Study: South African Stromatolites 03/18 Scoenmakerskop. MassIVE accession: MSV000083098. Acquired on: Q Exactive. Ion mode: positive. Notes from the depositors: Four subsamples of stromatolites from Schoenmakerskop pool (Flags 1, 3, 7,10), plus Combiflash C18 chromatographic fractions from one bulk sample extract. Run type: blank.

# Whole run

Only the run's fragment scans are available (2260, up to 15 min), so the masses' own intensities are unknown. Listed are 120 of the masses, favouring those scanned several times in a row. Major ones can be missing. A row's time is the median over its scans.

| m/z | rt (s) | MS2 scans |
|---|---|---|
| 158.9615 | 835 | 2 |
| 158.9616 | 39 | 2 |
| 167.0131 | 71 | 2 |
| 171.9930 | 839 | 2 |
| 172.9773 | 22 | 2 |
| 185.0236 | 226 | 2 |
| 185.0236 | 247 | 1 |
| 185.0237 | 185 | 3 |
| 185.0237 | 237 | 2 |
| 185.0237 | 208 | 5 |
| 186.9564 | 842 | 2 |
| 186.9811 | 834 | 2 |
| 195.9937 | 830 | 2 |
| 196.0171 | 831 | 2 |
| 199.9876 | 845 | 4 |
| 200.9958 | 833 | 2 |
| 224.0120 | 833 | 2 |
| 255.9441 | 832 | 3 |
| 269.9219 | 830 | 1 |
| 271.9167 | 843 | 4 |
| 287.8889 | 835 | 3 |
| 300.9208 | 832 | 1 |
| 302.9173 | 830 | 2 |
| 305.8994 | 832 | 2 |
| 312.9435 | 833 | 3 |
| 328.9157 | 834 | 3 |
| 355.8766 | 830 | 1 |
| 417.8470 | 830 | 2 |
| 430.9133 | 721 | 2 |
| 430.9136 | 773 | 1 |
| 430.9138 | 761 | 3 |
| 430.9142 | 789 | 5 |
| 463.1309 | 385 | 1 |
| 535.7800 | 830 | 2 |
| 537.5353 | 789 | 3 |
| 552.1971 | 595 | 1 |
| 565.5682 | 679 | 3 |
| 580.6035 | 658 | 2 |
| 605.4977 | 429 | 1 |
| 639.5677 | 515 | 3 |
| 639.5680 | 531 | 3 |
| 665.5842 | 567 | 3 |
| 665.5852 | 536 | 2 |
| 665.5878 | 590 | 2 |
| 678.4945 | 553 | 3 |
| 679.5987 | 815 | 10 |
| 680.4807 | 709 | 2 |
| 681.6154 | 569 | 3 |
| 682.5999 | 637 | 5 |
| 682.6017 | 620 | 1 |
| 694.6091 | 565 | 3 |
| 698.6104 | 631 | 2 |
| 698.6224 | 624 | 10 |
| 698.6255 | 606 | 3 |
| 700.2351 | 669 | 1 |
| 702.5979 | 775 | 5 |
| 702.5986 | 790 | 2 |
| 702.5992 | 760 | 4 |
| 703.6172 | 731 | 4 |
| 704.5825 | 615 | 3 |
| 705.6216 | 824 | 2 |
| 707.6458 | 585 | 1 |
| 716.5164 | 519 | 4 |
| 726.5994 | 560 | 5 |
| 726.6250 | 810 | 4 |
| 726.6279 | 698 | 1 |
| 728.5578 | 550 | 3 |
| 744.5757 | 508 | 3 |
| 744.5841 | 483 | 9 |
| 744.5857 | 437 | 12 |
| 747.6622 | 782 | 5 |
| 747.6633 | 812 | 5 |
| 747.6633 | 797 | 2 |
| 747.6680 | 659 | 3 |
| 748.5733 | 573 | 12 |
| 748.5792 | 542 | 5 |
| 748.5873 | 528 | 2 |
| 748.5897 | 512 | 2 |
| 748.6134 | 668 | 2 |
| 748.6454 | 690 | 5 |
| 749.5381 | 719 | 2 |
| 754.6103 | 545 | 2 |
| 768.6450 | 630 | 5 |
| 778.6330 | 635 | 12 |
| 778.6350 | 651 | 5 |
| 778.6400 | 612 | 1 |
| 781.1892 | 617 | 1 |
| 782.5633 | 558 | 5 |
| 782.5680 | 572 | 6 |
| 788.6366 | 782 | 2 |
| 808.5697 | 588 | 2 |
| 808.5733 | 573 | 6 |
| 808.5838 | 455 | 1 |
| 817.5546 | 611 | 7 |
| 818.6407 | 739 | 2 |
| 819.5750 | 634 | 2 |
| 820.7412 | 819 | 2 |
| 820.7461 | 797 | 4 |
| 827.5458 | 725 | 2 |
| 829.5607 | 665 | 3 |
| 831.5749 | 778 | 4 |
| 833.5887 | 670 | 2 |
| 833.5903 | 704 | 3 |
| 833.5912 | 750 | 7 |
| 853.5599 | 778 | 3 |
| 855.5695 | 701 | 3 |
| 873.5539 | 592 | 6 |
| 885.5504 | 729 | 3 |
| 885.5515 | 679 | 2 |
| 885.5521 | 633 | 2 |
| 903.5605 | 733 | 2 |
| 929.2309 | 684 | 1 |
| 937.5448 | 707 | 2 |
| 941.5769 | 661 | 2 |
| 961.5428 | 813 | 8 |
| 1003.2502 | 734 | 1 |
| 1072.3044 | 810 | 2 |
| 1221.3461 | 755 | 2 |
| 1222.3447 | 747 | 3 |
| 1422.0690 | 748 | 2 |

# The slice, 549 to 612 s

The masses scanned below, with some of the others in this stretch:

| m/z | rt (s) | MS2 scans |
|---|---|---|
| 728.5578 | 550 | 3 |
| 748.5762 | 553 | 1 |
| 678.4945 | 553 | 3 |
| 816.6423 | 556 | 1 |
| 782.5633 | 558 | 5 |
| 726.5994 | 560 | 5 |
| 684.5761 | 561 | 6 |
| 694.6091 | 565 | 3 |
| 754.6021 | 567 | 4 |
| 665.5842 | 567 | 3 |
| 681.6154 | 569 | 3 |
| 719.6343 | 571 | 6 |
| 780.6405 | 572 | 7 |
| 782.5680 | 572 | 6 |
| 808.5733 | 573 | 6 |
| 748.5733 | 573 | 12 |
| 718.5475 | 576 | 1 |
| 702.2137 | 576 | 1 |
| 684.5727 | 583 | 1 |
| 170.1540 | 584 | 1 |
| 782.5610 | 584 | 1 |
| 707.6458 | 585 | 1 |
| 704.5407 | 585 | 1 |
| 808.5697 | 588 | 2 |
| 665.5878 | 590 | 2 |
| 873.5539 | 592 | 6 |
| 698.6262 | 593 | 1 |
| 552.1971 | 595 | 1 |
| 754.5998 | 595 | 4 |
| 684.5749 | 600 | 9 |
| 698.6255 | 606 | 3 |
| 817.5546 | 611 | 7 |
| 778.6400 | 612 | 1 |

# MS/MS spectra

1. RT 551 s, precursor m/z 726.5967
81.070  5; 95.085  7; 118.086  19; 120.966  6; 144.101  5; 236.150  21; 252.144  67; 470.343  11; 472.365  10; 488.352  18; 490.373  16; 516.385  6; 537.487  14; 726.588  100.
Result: By mass alone: 118.086 C5H12NO2+, 95.085 C7H11+, 81.070 C6H9+.

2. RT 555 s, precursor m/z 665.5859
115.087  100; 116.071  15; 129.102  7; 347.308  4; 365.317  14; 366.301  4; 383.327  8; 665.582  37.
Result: C40H77N2O5+; most likely C40H76N2O5 as [M+H]+. No structure assigned. Class: Carboxylic acids and derivatives.
Peak formulas, by exact mass: 665.582 = C40H77N2O5+ (precursor); 383.327 = C22H43N2O3+; 366.301 = C22H40NO3+; 365.317 = C22H41N2O2+; 347.308 = C22H39N2O+; 129.102 = C6H13N2O+; 116.071 = C5H10NO2+; 115.087 = C5H11N2O+
Ranked candidates for C40H76N2O5 [M+H]+: CCCCCCCCC=CCCCCCCCC(=O)OC(CCCCCCCCCCCCCC)CC(=O)NC(CCCN)C(=O)O (in silico) (0.18); CCCCCCCCC=CCCCCCCCC(=O)OC(CCCCCCCC)CCCCCCCC(=O)NC(CCCN)C(=O)O (0.09); not listed (0.73)

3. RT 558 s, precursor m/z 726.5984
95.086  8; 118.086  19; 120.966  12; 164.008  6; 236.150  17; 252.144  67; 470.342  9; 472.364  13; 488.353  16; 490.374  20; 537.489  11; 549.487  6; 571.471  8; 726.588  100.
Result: By mass alone: 118.086 C5H12NO2+, 95.086 C7H11+.

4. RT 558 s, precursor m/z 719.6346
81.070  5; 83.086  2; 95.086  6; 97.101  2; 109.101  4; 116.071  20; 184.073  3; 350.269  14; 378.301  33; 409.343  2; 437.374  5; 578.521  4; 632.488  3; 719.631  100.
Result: By mass alone: 116.071 C5H10NO2+, 109.101 C8H13+, 97.101 C7H13+, 95.086 C7H11+, 83.086 C6H11+, 81.070 C6H9+.

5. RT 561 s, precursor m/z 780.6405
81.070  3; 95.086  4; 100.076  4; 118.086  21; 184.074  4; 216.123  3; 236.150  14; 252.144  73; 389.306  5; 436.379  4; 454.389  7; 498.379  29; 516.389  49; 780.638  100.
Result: Best ion formula, uncertain: C46H86NO8+.
Peak formulas, by exact mass: 780.638 = C46H86NO8+ (precursor); 516.389 = C28H54NO7+; 498.379 = C28H52NO6+; 454.389 = C27H52NO4+; 436.379 = C27H50NO3+; 389.306 = C25H41O3+; 252.144 = C10H22NO6+; 236.150 = C10H22NO5+; 216.123 = C10H18NO4+; 118.086 = C5H12NO2+; 100.076 = C5H10NO+; 95.086 = C7H11+; 81.070 = C6H9+

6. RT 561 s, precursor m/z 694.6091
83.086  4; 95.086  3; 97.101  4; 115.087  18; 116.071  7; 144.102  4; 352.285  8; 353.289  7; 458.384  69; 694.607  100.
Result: By mass alone: 116.071 C5H10NO2+, 115.087 C5H11N2O+, 97.101 C7H13+, 83.086 C6H11+.

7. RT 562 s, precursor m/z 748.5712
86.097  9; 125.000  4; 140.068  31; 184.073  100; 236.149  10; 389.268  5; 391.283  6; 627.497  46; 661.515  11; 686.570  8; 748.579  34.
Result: By mass alone: 86.097 C5H12N+. Candidate ion formulas, none certain: C42H79NNaO8+ 0.09.

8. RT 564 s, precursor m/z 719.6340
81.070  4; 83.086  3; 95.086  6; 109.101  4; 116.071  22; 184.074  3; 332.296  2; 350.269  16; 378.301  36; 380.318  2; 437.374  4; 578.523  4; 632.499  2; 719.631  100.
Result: By mass alone: 116.071 C5H10NO2+, 109.101 C8H13+, 95.086 C7H11+, 83.086 C6H11+, 81.070 C6H9+. Candidate ion formulas, none certain: C44H83N2O5+ 0.09.

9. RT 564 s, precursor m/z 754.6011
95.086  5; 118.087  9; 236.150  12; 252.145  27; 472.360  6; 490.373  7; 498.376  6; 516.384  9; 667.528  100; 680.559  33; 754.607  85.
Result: By mass alone: 118.087 C5H12NO2+. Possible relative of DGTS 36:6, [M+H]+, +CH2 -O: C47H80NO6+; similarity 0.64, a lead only.

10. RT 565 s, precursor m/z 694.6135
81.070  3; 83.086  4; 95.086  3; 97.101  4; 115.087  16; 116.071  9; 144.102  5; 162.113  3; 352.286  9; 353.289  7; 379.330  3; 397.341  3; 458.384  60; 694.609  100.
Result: Best ion formula, uncertain: C42H81N2O5+. The selected precursor is its M+1 isotope peak.

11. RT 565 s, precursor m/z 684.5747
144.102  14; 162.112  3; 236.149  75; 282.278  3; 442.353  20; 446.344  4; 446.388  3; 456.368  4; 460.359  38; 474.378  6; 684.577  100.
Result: Level 3: DGTS 30:0 | C40H77NO7 | [M+H]+. Only the total of carbons and double bonds is known.
Peak formulas, by exact mass: 684.577 = C40H78NO7+ (precursor); 474.378 = C26H52NO6+; 456.368 = C26H50NO5+; 446.388 = C25H52NO5+; 446.344 = C24H48NO6+; 442.353 = C25H48NO5+; 282.278 = C18H36NO+; 236.149 = C10H22NO5+; 162.112 = C7H16NO3+; 144.102 = C7H14NO2+

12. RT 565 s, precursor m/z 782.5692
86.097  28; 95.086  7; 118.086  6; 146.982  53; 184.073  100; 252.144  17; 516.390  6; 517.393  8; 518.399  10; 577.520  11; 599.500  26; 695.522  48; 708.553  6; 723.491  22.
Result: Best ion formula, uncertain: C44H81NO8P+. Class: Glycerophospholipids.
Peak formulas, by exact mass: 723.491 = C41H72O8P+ (loss of C3H9N); 577.520 = C37H69O4+; 518.399 = C28H57NO5P+; 517.393 = C32H53O5+; 184.073 = C5H15NO4P+; 118.086 = C5H12NO2+; 95.086 = C7H11+; 86.097 = C5H12N+

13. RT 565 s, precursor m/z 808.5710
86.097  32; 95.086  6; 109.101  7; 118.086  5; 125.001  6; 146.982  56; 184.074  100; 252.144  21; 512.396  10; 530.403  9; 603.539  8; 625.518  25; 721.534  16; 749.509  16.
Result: By mass alone: 118.086 C5H12NO2+, 109.101 C8H13+, 95.086 C7H11+, 86.097 C5H12N+.

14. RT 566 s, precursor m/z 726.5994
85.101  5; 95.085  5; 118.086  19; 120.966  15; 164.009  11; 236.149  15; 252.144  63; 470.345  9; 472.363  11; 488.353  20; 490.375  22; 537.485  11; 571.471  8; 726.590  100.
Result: By mass alone: 118.086 C5H12NO2+, 95.085 C7H11+, 85.101 C6H13+.

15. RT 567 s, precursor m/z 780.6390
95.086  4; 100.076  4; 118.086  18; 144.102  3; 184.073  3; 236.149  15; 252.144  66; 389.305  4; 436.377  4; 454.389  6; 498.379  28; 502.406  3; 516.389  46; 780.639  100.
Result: Best ion formula, uncertain: C46H86NO8+.
Peak formulas, by exact mass: 780.639 = C46H86NO8+ (precursor); 516.389 = C28H54NO7+; 498.379 = C28H52NO6+; 454.389 = C27H52NO4+; 436.377 = C27H50NO3+; 389.305 = C25H41O3+; 252.144 = C10H22NO6+; 236.149 = C10H22NO5+; 144.102 = C7H14NO2+; 118.086 = C5H12NO2+; 100.076 = C5H10NO+; 95.086 = C7H11+

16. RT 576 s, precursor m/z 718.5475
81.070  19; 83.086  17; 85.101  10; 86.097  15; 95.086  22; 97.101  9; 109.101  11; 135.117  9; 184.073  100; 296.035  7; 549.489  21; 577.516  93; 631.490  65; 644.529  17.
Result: By mass alone: 135.117 C10H15+, 109.101 C8H13+, 97.101 C7H13+, 95.086 C7H11+, 86.097 C5H12N+, 85.101 C6H13+, 83.086 C6H11+, 81.070 C6H9+.

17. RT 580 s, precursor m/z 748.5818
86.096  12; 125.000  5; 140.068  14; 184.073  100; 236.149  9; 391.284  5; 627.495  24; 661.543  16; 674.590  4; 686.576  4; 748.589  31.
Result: Fragments are those of a phosphatidylcholine. Mass fits PC 33:0, C41H82NO8P, as [M+H]+.
Peak formulas, by exact mass: 748.589 = C41H83NO8P+ (precursor); 627.495 = C33H72O8P+; 391.284 = C24H39O4+; 236.149 = C10H22NO5+; 184.073 = C5H15NO4P+; 125.000 = C2H6O4P+; 86.096 = C5H12N+

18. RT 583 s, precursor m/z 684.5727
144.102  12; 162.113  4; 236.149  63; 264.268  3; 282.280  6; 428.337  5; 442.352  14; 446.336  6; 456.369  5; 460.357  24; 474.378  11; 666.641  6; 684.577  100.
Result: C40H78NO7+; most likely C40H77NO7 as [M+H]+. No structure assigned. Class: Glycerolipids.
Peak formulas, by exact mass: 684.577 = C40H78NO7+ (precursor); 474.378 = C26H52NO6+; 456.369 = C26H50NO5+; 442.352 = C25H48NO5+; 428.337 = C24H46NO5+; 282.280 = C18H36NO+; 264.268 = C18H34N+; 236.149 = C10H22NO5+; 162.113 = C7H16NO3+; 144.102 = C7H14NO2+

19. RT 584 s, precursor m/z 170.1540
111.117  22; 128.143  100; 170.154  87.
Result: C10H20NO+; most likely C10H19NO as [M+H]+. No structure assigned.
Peak formulas, by exact mass: 170.154 = C10H20NO+ (precursor); 128.143 = C8H18N+ (loss of C2H2O); 111.117 = C8H15+ (loss of C2H5NO)

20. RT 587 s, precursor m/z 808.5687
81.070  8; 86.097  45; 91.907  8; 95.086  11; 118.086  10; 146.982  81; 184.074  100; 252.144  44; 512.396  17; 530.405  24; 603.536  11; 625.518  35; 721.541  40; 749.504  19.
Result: By mass alone: 118.086 C5H12NO2+, 95.086 C7H11+, 86.097 C5H12N+, 81.070 C6H9+.

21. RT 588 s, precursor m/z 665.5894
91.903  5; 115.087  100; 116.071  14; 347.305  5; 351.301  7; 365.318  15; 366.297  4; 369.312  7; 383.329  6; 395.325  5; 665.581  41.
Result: C40H77N2O5+; most likely C40H76N2O5 as [M+H]+. No structure assigned. A better scan would help confirm this.
Peak formulas, by exact mass: 665.581 = C40H77N2O5+ (precursor); 395.325 = C23H43N2O3+; 383.329 = C22H43N2O3+; 369.312 = C21H41N2O3+; 351.301 = C21H39N2O2+; 347.305 = C22H39N2O+; 116.071 = C5H10NO2+; 115.087 = C5H11N2O+
Ranked candidates for C40H76N2O5 [M+H]+: CCCCCCCCC=CCCCCCCCC(=O)OC(CCCCCCCCCCCCCC)CC(=O)NC(CCCN)C(=O)O (in silico) (0.13); CCCCCCCCC=CCCCCCCCC(=O)OC(CCCCCCCC)CCCCCCCC(=O)NC(CCCN)C(=O)O (0.06); not listed (0.81)

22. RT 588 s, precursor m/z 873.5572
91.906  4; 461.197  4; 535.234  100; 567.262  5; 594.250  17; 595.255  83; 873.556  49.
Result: C54H73N4O6+; most likely C54H72N4O6 as [M+H]+. No structure assigned. Class: Tetrapyrroles and derivatives.
Peak formulas, by exact mass: 873.556 = C54H73N4O6+ (precursor); 595.255 = C34H35N4O6+; 567.262 = C33H35N4O5+; 535.234 = C32H31N4O4+

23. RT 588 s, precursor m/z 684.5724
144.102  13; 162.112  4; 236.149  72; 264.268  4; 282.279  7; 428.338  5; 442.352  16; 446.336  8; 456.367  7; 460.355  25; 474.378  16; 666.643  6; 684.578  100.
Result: C40H78NO7+; most likely C40H77NO7 as [M+H]+. No structure assigned. Class: Glycerolipids.
Peak formulas, by exact mass: 684.578 = C40H78NO7+ (precursor); 474.378 = C26H52NO6+; 456.367 = C26H50NO5+; 442.352 = C25H48NO5+; 428.338 = C24H46NO5+; 282.279 = C18H36NO+; 264.268 = C18H34N+; 236.149 = C10H22NO5+; 162.112 = C7H16NO3+; 144.102 = C7H14NO2+

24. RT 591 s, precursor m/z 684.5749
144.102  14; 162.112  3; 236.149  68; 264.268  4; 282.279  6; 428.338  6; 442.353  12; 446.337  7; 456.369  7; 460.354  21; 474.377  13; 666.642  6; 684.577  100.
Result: Fragments are those of a DGTS or DGTA betaine lipid. Mass fits DGTS 30:0, C40H77NO7, as [M+H]+.
Peak formulas, by exact mass: 684.577 = C40H78NO7+ (precursor); 474.377 = C26H52NO6+; 456.369 = C26H50NO5+; 442.353 = C25H48NO5+; 428.338 = C24H46NO5+; 282.279 = C18H36NO+; 264.268 = C18H34N+; 236.149 = C10H22NO5+; 162.112 = C7H16NO3+; 144.102 = C7H14NO2+

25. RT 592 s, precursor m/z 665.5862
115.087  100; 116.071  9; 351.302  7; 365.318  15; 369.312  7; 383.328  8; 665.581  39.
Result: C40H77N2O5+; most likely C40H76N2O5 as [M+H]+. No structure assigned. Class: Carboxylic acids and derivatives.
Peak formulas, by exact mass: 665.581 = C40H77N2O5+ (precursor); 383.328 = C22H43N2O3+; 369.312 = C21H41N2O3+; 116.071 = C5H10NO2+; 115.087 = C5H11N2O+
Ranked candidates for C40H76N2O5 [M+H]+: CCCCCCCCC=CCCCCCCCC(=O)OC(CCCCCCCCCCCCCC)CC(=O)NC(CCCN)C(=O)O (in silico) (0.18); CCCCCCCCC=CCCCCCCCC(=O)OC(CCCCCCCC)CCCCCCCC(=O)NC(CCCN)C(=O)O (0.09); not listed (0.73)

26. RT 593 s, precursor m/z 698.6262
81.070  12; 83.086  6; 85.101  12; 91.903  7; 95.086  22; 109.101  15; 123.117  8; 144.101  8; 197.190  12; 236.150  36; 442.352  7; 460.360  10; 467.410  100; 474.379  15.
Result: Best ion formula, uncertain: C42H84NO6+. Class: Glycerolipids. A better scan would help confirm this.
Peak formulas, by exact mass: 474.379 = C26H52NO6+; 467.410 = C29H55O4+; 460.360 = C25H50NO6+; 442.352 = C25H48NO5+; 236.150 = C10H22NO5+; 197.190 = C13H25O+; 123.117 = C9H15+; 109.101 = C8H13+; 95.086 = C7H11+; 85.101 = C6H13+; 83.086 = C6H11+; 81.070 = C6H9+

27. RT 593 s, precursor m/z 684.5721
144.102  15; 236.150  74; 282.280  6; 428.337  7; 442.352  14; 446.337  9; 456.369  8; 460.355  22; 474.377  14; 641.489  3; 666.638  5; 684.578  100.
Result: C40H78NO7+; most likely C40H77NO7 as [M+H]+. No structure assigned. Class: Glycerolipids.
Peak formulas, by exact mass: 684.578 = C40H78NO7+ (precursor); 474.377 = C26H52NO6+; 456.369 = C26H50NO5+; 442.352 = C25H48NO5+; 428.337 = C24H46NO5+; 282.280 = C18H36NO+; 236.150 = C10H22NO5+; 144.102 = C7H14NO2+

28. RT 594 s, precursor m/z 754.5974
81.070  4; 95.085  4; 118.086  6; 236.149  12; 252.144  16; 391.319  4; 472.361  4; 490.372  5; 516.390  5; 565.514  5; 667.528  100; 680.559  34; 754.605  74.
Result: C47H80NO6+ fits the precursor's mass; [M+H]+ of C47H79NO6. Structure not assigned.
Peak formulas, by exact mass: 754.605 = C47H80NO6+ (precursor); 680.559 = C44H74NO4+ (loss of C3H6O2); 667.528 = C43H71O5+ (loss of C4H9NO); 472.361 = C26H50NO6+; 391.319 = C25H43O3+; 252.144 = C10H22NO6+; 236.149 = C10H22NO5+; 118.086 = C5H12NO2+; 95.085 = C7H11+; 81.070 = C6H9+

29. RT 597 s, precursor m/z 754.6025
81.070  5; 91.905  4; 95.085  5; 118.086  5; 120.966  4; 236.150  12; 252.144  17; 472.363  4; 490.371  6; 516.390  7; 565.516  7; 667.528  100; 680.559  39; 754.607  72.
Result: By mass alone: 81.070 C6H9+. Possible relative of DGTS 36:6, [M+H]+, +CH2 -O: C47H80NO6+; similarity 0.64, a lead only.

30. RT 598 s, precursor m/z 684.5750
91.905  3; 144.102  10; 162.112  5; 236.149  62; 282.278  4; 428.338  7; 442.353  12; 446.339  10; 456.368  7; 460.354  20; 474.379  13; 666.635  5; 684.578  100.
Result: Fragments are those of a DGTS or DGTA betaine lipid. Mass fits DGTS 30:0, C40H77NO7, as [M+H]+.
Peak formulas, by exact mass: 684.578 = C40H78NO7+ (precursor); 474.379 = C26H52NO6+; 456.368 = C26H50NO5+; 442.353 = C25H48NO5+; 428.338 = C24H46NO5+; 282.278 = C18H36NO+; 236.149 = C10H22NO5+; 162.112 = C7H16NO3+; 144.102 = C7H14NO2+

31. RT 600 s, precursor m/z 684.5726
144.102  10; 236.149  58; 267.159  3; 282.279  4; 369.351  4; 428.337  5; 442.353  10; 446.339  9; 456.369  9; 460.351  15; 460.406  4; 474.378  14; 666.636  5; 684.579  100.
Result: C40H78NO7+; most likely C40H77NO7 as [M+H]+. No structure assigned. Class: Glycerolipids.
Peak formulas, by exact mass: 684.579 = C40H78NO7+ (precursor); 474.378 = C26H52NO6+; 456.369 = C26H50NO5+; 442.353 = C25H48NO5+; 428.337 = C24H46NO5+; 369.351 = C27H45+; 282.279 = C18H36NO+; 267.159 = C15H23O4+; 236.149 = C10H22NO5+; 144.102 = C7H14NO2+

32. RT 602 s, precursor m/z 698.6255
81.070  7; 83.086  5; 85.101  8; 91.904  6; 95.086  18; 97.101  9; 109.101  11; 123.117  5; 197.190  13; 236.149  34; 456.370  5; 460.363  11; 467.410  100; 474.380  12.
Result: Composition C42H84NO6+; not identified further. Class: Glycerolipids.
Peak formulas, by exact mass: 474.380 = C26H52NO6+; 467.410 = C29H55O4+; 460.363 = C25H50NO6+; 456.370 = C26H50NO5+; 236.149 = C10H22NO5+; 197.190 = C13H25O+; 123.117 = C9H15+; 109.101 = C8H13+; 97.101 = C7H13+; 95.086 = C7H11+; 85.101 = C6H13+; 83.086 = C6H11+; 81.070 = C6H9+

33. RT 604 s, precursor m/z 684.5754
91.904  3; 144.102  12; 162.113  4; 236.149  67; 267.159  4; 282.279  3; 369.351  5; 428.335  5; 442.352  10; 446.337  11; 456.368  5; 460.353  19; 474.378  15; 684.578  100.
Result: DGTS or DGTA betaine lipid; DGTS 30:0; C40H77NO7; [M+H]+.
Peak formulas, by exact mass: 684.578 = C40H78NO7+ (precursor); 474.378 = C26H52NO6+; 456.368 = C26H50NO5+; 442.352 = C25H48NO5+; 428.335 = C24H46NO5+; 369.351 = C27H45+; 282.279 = C18H36NO+; 267.159 = C15H23O4+; 236.149 = C10H22NO5+; 162.113 = C7H16NO3+; 144.102 = C7H14NO2+

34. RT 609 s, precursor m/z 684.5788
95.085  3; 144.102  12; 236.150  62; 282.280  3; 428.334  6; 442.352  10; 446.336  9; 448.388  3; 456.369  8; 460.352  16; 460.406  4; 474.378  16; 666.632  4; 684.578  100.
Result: DGTS or DGTA betaine lipid; DGTS 30:0; C40H77NO7; [M+H]+.
Peak formulas, by exact mass: 684.578 = C40H78NO7+ (precursor); 474.378 = C26H52NO6+; 456.369 = C26H50NO5+; 442.352 = C25H48NO5+; 428.334 = C24H46NO5+; 282.280 = C18H36NO+; 236.150 = C10H22NO5+; 144.102 = C7H14NO2+; 95.085 = C7H11+

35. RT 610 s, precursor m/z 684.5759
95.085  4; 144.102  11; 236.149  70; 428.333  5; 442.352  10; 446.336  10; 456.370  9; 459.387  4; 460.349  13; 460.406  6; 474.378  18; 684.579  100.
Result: Level 3: DGTS 30:0 | C40H77NO7 | [M+H]+.
Peak formulas, by exact mass: 684.579 = C40H78NO7+ (precursor); 474.378 = C26H52NO6+; 456.370 = C26H50NO5+; 442.352 = C25H48NO5+; 236.149 = C10H22NO5+; 144.102 = C7H14NO2+; 95.085 = C7H11+

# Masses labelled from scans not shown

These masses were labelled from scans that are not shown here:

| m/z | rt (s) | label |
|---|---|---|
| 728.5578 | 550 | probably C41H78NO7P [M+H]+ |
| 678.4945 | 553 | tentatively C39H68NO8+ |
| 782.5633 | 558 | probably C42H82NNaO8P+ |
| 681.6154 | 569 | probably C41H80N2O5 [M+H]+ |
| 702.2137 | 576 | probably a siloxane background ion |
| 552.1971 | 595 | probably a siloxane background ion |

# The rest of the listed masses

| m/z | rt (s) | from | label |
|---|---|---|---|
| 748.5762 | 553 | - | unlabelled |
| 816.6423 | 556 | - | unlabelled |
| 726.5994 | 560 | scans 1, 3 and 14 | unlabelled |
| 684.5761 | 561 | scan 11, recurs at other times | DGTS 30:0, C40H77NO7 [M+H]+ (perhaps background, or a peak's tail) |
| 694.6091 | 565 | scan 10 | perhaps an isotope peak of C42H81N2O5+ |
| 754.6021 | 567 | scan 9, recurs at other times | unlabelled (perhaps background, or a peak's tail) |
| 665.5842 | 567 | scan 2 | probably C40H76N2O5 [M+H]+ |
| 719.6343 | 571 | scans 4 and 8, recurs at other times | unlabelled (perhaps background, or a peak's tail) |
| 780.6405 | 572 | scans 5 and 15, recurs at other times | tentatively C46H86NO8+ (perhaps background, or a peak's tail) |
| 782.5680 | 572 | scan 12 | tentatively C44H81NO8P+ |
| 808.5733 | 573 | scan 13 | unlabelled |
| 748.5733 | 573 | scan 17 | PC 33:0, C41H82NO8P [M+H]+ |
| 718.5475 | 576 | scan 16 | unlabelled |
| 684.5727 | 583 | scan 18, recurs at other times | probably C40H77NO7 [M+H]+ (perhaps background, or a peak's tail) |
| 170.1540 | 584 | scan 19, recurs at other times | probably C10H19NO [M+H]+ (perhaps background, or a peak's tail) |
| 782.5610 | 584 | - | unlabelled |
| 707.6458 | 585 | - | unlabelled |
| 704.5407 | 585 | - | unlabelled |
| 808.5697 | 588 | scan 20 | unlabelled |
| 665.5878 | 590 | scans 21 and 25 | probably C40H76N2O5 [M+H]+ |
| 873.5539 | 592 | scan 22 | probably C54H72N4O6 [M+H]+ |
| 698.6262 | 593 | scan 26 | tentatively C42H84NO6+ |
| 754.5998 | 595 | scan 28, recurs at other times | probably C47H79NO6 [M+H]+ (perhaps background, or a peak's tail) |
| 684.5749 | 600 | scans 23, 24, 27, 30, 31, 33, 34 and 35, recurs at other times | DGTS 30:0, C40H77NO7 [M+H]+ (perhaps background, or a peak's tail) |
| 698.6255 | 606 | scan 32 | C42H84NO6+ |
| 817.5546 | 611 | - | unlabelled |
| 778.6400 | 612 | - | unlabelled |